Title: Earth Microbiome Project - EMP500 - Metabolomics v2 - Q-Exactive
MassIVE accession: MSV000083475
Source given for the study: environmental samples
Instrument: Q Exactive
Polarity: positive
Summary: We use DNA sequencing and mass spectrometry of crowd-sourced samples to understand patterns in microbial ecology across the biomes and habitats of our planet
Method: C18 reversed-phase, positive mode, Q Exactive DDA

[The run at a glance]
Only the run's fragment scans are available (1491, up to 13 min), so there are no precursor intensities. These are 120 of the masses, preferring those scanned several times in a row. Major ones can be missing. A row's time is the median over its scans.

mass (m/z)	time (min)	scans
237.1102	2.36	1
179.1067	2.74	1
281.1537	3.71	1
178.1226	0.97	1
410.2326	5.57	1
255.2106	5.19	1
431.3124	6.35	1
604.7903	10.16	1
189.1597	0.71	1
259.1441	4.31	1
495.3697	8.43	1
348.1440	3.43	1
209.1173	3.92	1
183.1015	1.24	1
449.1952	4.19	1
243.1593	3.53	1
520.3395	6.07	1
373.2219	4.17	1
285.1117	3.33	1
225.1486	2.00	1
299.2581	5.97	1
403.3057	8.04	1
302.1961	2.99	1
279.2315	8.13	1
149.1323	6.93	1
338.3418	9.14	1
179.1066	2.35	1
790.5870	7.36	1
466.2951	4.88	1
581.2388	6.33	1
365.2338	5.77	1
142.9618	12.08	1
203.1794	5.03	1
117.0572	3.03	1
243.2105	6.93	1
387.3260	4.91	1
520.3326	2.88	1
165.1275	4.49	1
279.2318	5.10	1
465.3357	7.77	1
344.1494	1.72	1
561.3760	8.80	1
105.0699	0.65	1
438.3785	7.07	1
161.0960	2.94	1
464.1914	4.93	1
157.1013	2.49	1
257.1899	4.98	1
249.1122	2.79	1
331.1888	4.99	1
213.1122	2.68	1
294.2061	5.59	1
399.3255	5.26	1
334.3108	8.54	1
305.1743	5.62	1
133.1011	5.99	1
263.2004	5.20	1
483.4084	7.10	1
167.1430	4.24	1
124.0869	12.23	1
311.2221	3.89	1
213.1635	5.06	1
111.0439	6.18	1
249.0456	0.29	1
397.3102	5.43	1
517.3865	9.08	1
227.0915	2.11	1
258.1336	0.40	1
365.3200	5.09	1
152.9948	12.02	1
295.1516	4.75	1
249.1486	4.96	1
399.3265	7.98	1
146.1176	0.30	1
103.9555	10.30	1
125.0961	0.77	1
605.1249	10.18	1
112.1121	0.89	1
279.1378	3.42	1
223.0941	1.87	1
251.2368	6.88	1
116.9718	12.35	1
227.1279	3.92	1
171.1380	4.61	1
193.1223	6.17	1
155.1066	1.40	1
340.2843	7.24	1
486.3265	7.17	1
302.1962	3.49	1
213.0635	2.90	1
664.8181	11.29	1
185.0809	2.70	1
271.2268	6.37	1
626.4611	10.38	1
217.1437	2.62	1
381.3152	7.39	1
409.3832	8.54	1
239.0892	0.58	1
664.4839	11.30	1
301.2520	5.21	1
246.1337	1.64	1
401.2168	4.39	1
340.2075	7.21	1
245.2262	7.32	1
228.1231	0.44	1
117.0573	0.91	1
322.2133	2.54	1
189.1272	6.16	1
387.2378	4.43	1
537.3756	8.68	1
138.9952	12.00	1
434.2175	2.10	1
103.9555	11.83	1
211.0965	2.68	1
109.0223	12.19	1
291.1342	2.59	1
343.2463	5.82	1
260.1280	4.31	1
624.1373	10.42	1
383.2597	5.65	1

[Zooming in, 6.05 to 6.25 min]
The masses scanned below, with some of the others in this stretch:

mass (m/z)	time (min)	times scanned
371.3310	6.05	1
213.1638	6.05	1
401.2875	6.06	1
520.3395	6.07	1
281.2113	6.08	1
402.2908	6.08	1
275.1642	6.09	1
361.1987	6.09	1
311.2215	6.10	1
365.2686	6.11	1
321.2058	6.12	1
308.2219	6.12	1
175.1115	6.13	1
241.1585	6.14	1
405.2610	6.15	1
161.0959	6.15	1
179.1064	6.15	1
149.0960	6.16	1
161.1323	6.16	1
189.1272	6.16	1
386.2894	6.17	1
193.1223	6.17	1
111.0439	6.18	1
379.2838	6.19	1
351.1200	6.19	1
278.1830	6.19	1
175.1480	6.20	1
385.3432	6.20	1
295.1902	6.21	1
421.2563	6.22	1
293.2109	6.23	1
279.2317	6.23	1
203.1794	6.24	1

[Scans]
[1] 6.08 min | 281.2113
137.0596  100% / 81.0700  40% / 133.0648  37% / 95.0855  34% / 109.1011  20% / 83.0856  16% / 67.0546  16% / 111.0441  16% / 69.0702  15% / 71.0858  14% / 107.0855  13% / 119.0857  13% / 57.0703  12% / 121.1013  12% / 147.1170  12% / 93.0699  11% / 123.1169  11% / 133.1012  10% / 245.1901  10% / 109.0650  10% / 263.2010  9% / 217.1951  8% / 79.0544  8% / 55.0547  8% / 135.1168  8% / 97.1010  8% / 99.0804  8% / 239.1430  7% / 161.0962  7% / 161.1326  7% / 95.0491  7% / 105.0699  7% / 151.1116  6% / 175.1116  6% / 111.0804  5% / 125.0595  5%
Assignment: Ion formula C17H29O3+; adduct and structure open.
Annotated peaks:
- 55.0547 C4H7+
- 57.0703 C4H9+
- 67.0546 C5H7+
- 69.0702 C5H9+
- 71.0858 C5H11+
- 79.0544 C6H7+
- 81.0700 C6H9+
- 83.0856 C6H11+
- 93.0699 C7H9+
- 95.0491 C6H7O+
- 95.0855 C7H11+
- 97.1010 C7H13+
- 99.0804 C6H11O+
- 105.0699 C8H9+
- 107.0855 C8H11+
- 109.0650 C7H9O+
- 109.1011 C8H13+
- 111.0441 C6H7O2+
- 111.0804 C7H11O+
- 119.0857 C9H11+
- 123.1169 C9H15+
- 125.0595 C7H9O2+
- 133.0648 C9H9O+
- 133.1012 C10H13+
- 135.1168 C10H15+
- 137.0596 C8H9O2+
- 147.1170 C11H15+
- 151.1116 C10H15O+
- 161.1326 C12H17+
- 217.1951 C16H25+
- 245.1901 C17H25O+
- 263.2010 C17H27O2+

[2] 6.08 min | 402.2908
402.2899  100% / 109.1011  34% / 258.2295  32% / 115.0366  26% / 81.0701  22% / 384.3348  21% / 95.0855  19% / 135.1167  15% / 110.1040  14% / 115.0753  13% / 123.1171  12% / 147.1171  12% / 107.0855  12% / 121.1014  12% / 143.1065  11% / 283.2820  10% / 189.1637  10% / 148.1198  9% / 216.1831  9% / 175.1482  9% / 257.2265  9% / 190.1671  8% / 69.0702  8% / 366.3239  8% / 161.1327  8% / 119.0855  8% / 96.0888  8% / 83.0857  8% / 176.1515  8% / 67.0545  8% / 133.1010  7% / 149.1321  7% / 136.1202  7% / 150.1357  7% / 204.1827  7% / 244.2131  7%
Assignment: Ion formula probably C20H42NaO6+. What was isolated is the M+1 isotope of that ion.

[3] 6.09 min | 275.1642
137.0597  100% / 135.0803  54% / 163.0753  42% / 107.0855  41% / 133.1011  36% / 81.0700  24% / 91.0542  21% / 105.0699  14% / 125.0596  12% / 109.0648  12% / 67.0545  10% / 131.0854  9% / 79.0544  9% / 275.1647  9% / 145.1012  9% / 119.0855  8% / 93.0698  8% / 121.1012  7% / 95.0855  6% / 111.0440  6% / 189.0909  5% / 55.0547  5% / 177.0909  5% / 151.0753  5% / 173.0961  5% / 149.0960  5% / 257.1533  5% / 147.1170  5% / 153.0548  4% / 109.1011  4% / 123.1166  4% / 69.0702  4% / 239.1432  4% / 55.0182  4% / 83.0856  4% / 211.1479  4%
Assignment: Ion formula C17H23O3+; adduct and structure open.
Annotated peaks:
- 55.0547 C4H7+
- 67.0545 C5H7+
- 69.0702 C5H9+
- 79.0544 C6H7+
- 81.0700 C6H9+
- 91.0542 C7H7+
- 93.0698 C7H9+
- 95.0855 C7H11+
- 105.0699 C8H9+
- 107.0855 C8H11+
- 109.0648 C7H9O+
- 109.1011 C8H13+
- 111.0440 C6H7O2+
- 119.0855 C9H11+
- 123.1166 C9H15+
- 125.0596 C7H9O2+
- 131.0854 C10H11+
- 133.1011 C10H13+
- 135.0803 C9H11O+
- 137.0597 C8H9O2+
- 145.1012 C11H13+
- 147.1170 C11H15+
- 149.0960 C10H13O+
- 151.0753 C9H11O2+
- 153.0548 C8H9O3+
- 163.0753 C10H11O2+
- 173.0961 C12H13O+
- 177.0909 C11H13O2+
- 189.0909 C12H13O2+
- 239.1432 C17H19O+
- 257.1533 C17H21O2+
- 275.1647 precursor

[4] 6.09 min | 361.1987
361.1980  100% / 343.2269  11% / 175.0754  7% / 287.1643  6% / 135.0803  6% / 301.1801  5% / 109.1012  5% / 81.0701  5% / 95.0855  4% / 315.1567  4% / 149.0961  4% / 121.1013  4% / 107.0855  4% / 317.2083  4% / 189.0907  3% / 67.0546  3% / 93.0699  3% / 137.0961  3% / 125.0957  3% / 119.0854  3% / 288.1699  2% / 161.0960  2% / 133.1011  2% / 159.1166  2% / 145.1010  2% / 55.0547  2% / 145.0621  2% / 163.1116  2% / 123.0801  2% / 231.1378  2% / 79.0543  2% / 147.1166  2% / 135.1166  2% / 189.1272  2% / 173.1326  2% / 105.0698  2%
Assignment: Ion formula probably C19H30NaO5+.
Annotated peaks:
- 55.0547 C4H7+
- 67.0546 C5H7+
- 79.0543 C6H7+
- 81.0701 C6H9+
- 93.0699 C7H9+
- 95.0855 C7H11+
- 105.0698 C8H9+
- 107.0855 C8H11+
- 109.1012 C8H13+
- 119.0854 C9H11+
- 123.0801 C8H11O+
- 125.0957 C8H13O+
- 133.1011 C10H13+
- 135.0803 C9H11O+
- 135.1166 C10H15+
- 137.0961 C9H13O+
- 145.0621 C8H10NaO+
- 145.1010 C11H13+
- 147.1166 C11H15+
- 149.0961 C10H13O+
- 159.1166 C12H15+
- 161.0960 C11H13O+
- 163.1116 C11H15O+
- 173.1326 C13H17+
- 175.0754 C11H11O2+
- 189.0907 C12H13O2+
- 189.1272 C13H17O+
- 231.1378 C15H19O2+
- 287.1643 C18H23O3+
- 301.1801 C19H25O3+
- 315.1567 C17H24NaO4+
- 317.2083 C18H30NaO3+
- 361.1980 precursor

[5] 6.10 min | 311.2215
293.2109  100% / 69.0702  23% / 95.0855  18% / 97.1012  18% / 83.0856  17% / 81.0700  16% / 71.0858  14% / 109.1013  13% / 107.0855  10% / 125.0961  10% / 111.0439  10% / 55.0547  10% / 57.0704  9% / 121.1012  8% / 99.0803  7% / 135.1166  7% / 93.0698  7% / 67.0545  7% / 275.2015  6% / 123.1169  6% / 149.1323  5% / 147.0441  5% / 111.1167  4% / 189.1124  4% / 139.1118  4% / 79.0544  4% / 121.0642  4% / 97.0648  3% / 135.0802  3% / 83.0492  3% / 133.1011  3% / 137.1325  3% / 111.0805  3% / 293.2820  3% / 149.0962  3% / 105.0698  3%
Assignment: Level 3: related to FA 18:2;O, with +O -H2 (+13.9793 Da). Likely C18H30O4, observed as [M+H]+. Most simply CH2 oxidized to a carbonyl, position undetermined. The scaffold is a hypothesis.
Annotated peaks:
- 55.0547 C4H7+
- 57.0704 C4H9+
- 67.0545 C5H7+
- 69.0702 C5H9+
- 71.0858 C5H11+
- 79.0544 C6H7+
- 81.0700 C6H9+
- 83.0492 C5H7O+
- 83.0856 C6H11+
- 93.0698 C7H9+
- 95.0855 C7H11+
- 97.0648 C6H9O+
- 97.1012 C7H13+
- 99.0803 C6H11O+
- 105.0698 C8H9+
- 107.0855 C8H11+
- 109.1013 C8H13+
- 111.0439 C6H7O2+
- 111.0805 C7H11O+
- 111.1167 C8H15+
- 121.0642 C8H9O+
- 123.1169 C9H15+
- 125.0961 C8H13O+
- 133.1011 C10H13+
- 135.0802 C9H11O+
- 135.1166 C10H15+
- 137.1325 C10H17+
- 139.1118 C9H15O+
- 149.0962 C10H13O+
- 149.1323 C11H17+
- 189.1124 C9H17O4+
- 293.2109 C18H29O3+

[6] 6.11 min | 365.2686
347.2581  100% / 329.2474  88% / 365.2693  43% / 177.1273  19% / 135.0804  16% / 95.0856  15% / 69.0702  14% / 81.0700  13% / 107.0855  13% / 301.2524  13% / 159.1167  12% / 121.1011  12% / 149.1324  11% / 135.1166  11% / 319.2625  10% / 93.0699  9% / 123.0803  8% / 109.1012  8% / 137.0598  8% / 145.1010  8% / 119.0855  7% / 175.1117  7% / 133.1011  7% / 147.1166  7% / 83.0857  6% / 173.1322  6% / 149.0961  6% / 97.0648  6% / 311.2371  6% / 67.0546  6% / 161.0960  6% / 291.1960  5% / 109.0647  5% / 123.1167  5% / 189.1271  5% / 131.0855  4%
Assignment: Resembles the [M+H-H2O]+ spectrum of FA 18:2;O3 (m/z 311.2217); the precursor differs by +C4H6. That gives C22H37O4+. The formula is firmer than the structure.
Annotated peaks:
- 67.0546 C5H7+
- 69.0702 C5H9+
- 81.0700 C6H9+
- 83.0857 C6H11+
- 93.0699 C7H9+
- 95.0856 C7H11+
- 97.0648 C6H9O+
- 107.0855 C8H11+
- 109.0647 C7H9O+
- 109.1012 C8H13+
- 119.0855 C9H11+
- 123.0803 C8H11O+
- 123.1167 C9H15+
- 131.0855 C10H11+
- 133.1011 C10H13+
- 135.0804 C9H11O+
- 135.1166 C10H15+
- 145.1010 C11H13+
- 147.1166 C11H15+
- 149.0961 C10H13O+
- 149.1324 C11H17+
- 159.1167 C12H15+
- 173.1322 C13H17+
- 177.1273 C12H17O+
- 189.1271 C13H17O+
- 311.2371 C22H31O+
- 329.2474 C22H33O2+
- 347.2581 C22H35O3+
- 365.2693 precursor

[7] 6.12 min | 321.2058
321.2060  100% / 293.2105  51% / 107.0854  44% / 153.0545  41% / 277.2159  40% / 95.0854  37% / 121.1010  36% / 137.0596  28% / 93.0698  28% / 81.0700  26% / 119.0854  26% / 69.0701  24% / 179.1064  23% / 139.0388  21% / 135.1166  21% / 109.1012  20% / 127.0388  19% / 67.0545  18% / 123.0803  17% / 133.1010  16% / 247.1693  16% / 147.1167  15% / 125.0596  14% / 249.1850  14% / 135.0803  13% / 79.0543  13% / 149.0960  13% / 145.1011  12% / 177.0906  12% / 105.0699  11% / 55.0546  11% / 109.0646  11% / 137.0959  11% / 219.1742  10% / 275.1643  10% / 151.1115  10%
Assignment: Ion formula C19H29O4+; adduct and structure open.
Annotated peaks:
- 55.0546 C4H7+
- 67.0545 C5H7+
- 69.0701 C5H9+
- 79.0543 C6H7+
- 81.0700 C6H9+
- 93.0698 C7H9+
- 95.0854 C7H11+
- 105.0699 C8H9+
- 107.0854 C8H11+
- 109.0646 C7H9O+
- 109.1012 C8H13+
- 119.0854 C9H11+
- 123.0803 C8H11O+
- 125.0596 C7H9O2+
- 127.0388 C6H7O3+
- 133.1010 C10H13+
- 135.0803 C9H11O+
- 135.1166 C10H15+
- 137.0596 C8H9O2+
- 137.0959 C9H13O+
- 139.0388 C7H7O3+
- 145.1011 C11H13+
- 147.1167 C11H15+
- 149.0960 C10H13O+
- 151.1115 C10H15O+
- 153.0545 C8H9O3+
- 177.0906 C11H13O2+
- 179.1064 C11H15O2+
- 219.1742 C15H23O+
- 247.1693 C16H23O2+
- 249.1850 C16H25O2+
- 275.1643 C17H23O3+
- 277.2159 C18H29O2+
- 293.2105 C18H29O3+
- 321.2060 precursor

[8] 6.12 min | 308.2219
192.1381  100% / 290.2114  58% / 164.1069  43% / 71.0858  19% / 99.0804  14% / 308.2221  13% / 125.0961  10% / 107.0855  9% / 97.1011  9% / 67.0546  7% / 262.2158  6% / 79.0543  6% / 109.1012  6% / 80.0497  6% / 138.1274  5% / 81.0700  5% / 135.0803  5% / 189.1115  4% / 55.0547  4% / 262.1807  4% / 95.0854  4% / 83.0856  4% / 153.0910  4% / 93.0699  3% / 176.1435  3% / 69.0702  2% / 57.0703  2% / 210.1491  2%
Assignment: C18H30NO3+; most likely C18H29NO3 as [M+H]+. No structure assigned.
Annotated peaks:
- 67.0546 C5H7+
- 71.0858 C5H11+
- 79.0543 C6H7+
- 80.0497 C5H6N+
- 81.0700 C6H9+
- 97.1011 C7H13+
- 99.0804 C6H11O+
- 107.0855 C8H11+
- 109.1012 C8H13+
- 125.0961 C8H13O+
- 135.0803 C9H11O+
- 138.1274 C9H16N+
- 164.1069 C10H14NO+
- 192.1381 C12H18NO+
- 262.2158 C17H28NO+
- 290.2114 C18H28NO2+
- 308.2221 precursor

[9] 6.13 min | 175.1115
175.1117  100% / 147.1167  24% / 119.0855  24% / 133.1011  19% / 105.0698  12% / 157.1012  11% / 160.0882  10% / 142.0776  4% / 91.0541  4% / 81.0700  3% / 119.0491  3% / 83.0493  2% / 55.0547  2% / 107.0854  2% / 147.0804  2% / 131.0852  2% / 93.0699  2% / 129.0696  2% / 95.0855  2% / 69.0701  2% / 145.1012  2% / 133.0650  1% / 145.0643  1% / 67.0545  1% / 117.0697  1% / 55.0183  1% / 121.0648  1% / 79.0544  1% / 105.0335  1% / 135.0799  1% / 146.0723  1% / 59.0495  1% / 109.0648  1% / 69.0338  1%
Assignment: Ion formula C12H15O+; adduct and structure open.
Annotated peaks:
- 55.0547 C4H7+
- 67.0545 C5H7+
- 69.0701 C5H9+
- 81.0700 C6H9+
- 83.0493 C5H7O+
- 91.0541 C7H7+
- 93.0699 C7H9+
- 95.0855 C7H11+
- 105.0698 C8H9+
- 107.0854 C8H11+
- 119.0491 C8H7O+
- 119.0855 C9H11+
- 129.0696 C10H9+
- 131.0852 C10H11+
- 133.0650 C9H9O+
- 133.1011 C10H13+
- 142.0776 C11H10+•
- 145.0643 C10H9O+
- 145.1012 C11H13+
- 147.0804 C10H11O+
- 147.1167 C11H15+
- 157.1012 C12H13+
- 160.0882 C11H12O+•
- 175.1117 precursor

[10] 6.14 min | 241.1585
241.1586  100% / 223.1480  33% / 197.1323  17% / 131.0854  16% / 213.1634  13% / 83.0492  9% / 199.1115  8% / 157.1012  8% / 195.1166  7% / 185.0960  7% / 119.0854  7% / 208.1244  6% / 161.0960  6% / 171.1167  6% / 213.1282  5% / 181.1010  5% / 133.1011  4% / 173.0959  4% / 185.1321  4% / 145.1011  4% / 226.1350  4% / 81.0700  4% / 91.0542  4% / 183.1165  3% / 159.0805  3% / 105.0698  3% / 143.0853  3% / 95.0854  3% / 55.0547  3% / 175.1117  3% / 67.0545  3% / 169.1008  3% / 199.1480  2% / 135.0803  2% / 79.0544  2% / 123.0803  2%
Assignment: Ion formula C17H21O+; adduct and structure open.
Annotated peaks:
- 55.0547 C4H7+
- 67.0545 C5H7+
- 79.0544 C6H7+
- 81.0700 C6H9+
- 83.0492 C5H7O+
- 91.0542 C7H7+
- 95.0854 C7H11+
- 105.0698 C8H9+
- 119.0854 C9H11+
- 123.0803 C8H11O+
- 131.0854 C10H11+
- 133.1011 C10H13+
- 135.0803 C9H11O+
- 143.0853 C11H11+
- 145.1011 C11H13+
- 157.1012 C12H13+
- 159.0805 C11H11O+
- 161.0960 C11H13O+
- 169.1008 C13H13+
- 171.1167 C13H15+
- 173.0959 C12H13O+
- 175.1117 C12H15O+
- 181.1010 C14H13+
- 183.1165 C14H15+
- 185.0960 C13H13O+
- 185.1321 C14H17+
- 195.1166 C15H15+
- 197.1323 C15H17+
- 199.1115 C14H15O+
- 199.1480 C15H19+
- 208.1244 C16H16+•
- 213.1282 C15H17O+
- 213.1634 C16H21+
- 223.1480 C17H19+
- 226.1350 C16H18O+•
- 241.1586 precursor

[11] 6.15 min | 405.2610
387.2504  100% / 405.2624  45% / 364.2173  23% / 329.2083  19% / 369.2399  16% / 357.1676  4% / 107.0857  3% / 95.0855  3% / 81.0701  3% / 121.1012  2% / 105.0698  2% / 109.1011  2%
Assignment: C22H38NaO5+; most likely C22H38O5 as [M+Na]+. No structure assigned. Likely class: Fatty Acyls.
Candidates for C22H38O5 [M+Na]+, with the chance of each:
- CCCCCCC=CC1C(CC=CCCC(O)(O)C(=O)O)CCC1COC (0.07)
- 15(R)-15-methyl Prostaglandin F2-alpha methyl ester, CCCCCC(C)(O)C=CC1C(O)CC(O)C1CC=CCCCC(=O)OC (0.04)
- CCCC(C)(C)CCC=CC1CCC(=O)C1CCCCCC(O)(O)C(=O)O (0.04)
- 16,16-dimethyl Prostaglandin E1, CCCCC(C)(C)C(O)C=CC1C(O)CC(=O)C1CCCCCCC(=O)O (0.03)
- none of these (0.82)
Annotated peaks:
- 329.2083 C19H30NaO3+
- 387.2504 C22H36NaO4+
- 405.2624 precursor

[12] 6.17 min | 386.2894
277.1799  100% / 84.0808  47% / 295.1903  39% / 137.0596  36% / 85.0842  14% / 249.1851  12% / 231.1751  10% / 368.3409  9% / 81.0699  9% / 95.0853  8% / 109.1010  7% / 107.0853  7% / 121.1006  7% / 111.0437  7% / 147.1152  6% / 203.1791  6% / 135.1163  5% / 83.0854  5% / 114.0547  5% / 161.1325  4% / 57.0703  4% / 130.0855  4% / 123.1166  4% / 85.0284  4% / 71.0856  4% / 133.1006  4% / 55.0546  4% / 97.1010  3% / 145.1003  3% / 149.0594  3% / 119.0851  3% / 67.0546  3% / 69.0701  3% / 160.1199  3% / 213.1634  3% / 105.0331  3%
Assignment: Ion formula probably C21H40NO5+.

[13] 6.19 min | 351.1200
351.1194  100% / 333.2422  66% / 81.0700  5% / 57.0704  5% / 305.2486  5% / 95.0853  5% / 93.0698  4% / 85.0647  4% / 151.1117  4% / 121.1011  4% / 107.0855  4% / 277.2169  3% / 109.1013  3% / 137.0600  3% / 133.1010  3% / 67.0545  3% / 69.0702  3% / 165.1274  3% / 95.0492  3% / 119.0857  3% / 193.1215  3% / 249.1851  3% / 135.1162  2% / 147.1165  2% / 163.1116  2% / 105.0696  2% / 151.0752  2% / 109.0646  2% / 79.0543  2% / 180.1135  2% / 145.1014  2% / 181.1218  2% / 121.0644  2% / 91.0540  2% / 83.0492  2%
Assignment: Ion formula C19H20NaO5+; adduct and structure open. This ion alone may not settle the call.

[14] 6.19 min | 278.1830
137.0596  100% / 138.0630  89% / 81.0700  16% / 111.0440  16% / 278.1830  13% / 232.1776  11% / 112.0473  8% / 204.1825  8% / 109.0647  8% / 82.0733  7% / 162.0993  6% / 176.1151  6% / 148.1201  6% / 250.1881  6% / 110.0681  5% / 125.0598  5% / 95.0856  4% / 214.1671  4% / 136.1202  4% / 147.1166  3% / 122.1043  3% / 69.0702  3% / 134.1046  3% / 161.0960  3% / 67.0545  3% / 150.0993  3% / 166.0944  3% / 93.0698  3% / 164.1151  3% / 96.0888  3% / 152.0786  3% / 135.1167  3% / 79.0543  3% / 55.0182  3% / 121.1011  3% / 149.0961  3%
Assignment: Ion formula probably C17H25O3+. What was isolated is the M+1 isotope of that ion.

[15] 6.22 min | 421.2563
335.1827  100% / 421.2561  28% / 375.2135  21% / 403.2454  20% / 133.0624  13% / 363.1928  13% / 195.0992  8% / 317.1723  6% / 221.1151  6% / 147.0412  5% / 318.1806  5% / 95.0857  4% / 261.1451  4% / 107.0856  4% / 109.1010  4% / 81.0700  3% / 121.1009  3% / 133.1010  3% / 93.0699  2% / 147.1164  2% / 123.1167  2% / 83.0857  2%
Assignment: Ion formula probably C22H38NaO6+.
Annotated peaks:
- 133.0624 C7H10NaO+
- 147.0412 C7H8NaO2+
- 195.0992 C9H16NaO3+
- 221.1151 C11H18NaO3+
- 317.1723 C17H26NaO4+
- 335.1827 C17H28NaO5+
- 375.2135 C20H32NaO5+
- 403.2454 C22H36NaO5+
- 421.2561 precursor

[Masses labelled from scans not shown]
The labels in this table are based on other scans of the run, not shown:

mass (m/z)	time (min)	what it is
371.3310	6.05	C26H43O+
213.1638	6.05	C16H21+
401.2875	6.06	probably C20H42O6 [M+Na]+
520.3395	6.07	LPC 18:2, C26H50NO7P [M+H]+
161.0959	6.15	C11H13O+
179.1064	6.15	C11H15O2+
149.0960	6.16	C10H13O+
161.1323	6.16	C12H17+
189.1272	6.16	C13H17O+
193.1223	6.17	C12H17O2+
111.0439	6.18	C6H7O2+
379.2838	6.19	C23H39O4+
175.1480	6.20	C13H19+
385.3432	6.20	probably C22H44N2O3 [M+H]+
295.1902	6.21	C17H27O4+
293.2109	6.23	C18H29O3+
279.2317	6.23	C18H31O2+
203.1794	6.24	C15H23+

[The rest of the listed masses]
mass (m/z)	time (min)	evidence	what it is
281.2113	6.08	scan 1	C17H29O3+
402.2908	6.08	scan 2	perhaps an isotope peak of C20H42NaO6+
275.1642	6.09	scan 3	C17H23O3+
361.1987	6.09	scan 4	tentatively C19H30NaO5+
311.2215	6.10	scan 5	probably C18H30O4 [M+H]+
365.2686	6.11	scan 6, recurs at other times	C22H37O4+ (perhaps background, or a peak's tail)
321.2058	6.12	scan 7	C19H29O4+
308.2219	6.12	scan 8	probably C18H29NO3 [M+H]+
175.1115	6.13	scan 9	C12H15O+
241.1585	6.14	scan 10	C17H21O+
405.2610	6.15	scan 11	probably C22H38O5 [M+Na]+
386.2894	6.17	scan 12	tentatively C21H40NO5+
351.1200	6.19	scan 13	probably C19H20NaO5+
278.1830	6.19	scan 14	perhaps an isotope peak of C17H25O3+
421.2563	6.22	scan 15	tentatively C22H38NaO6+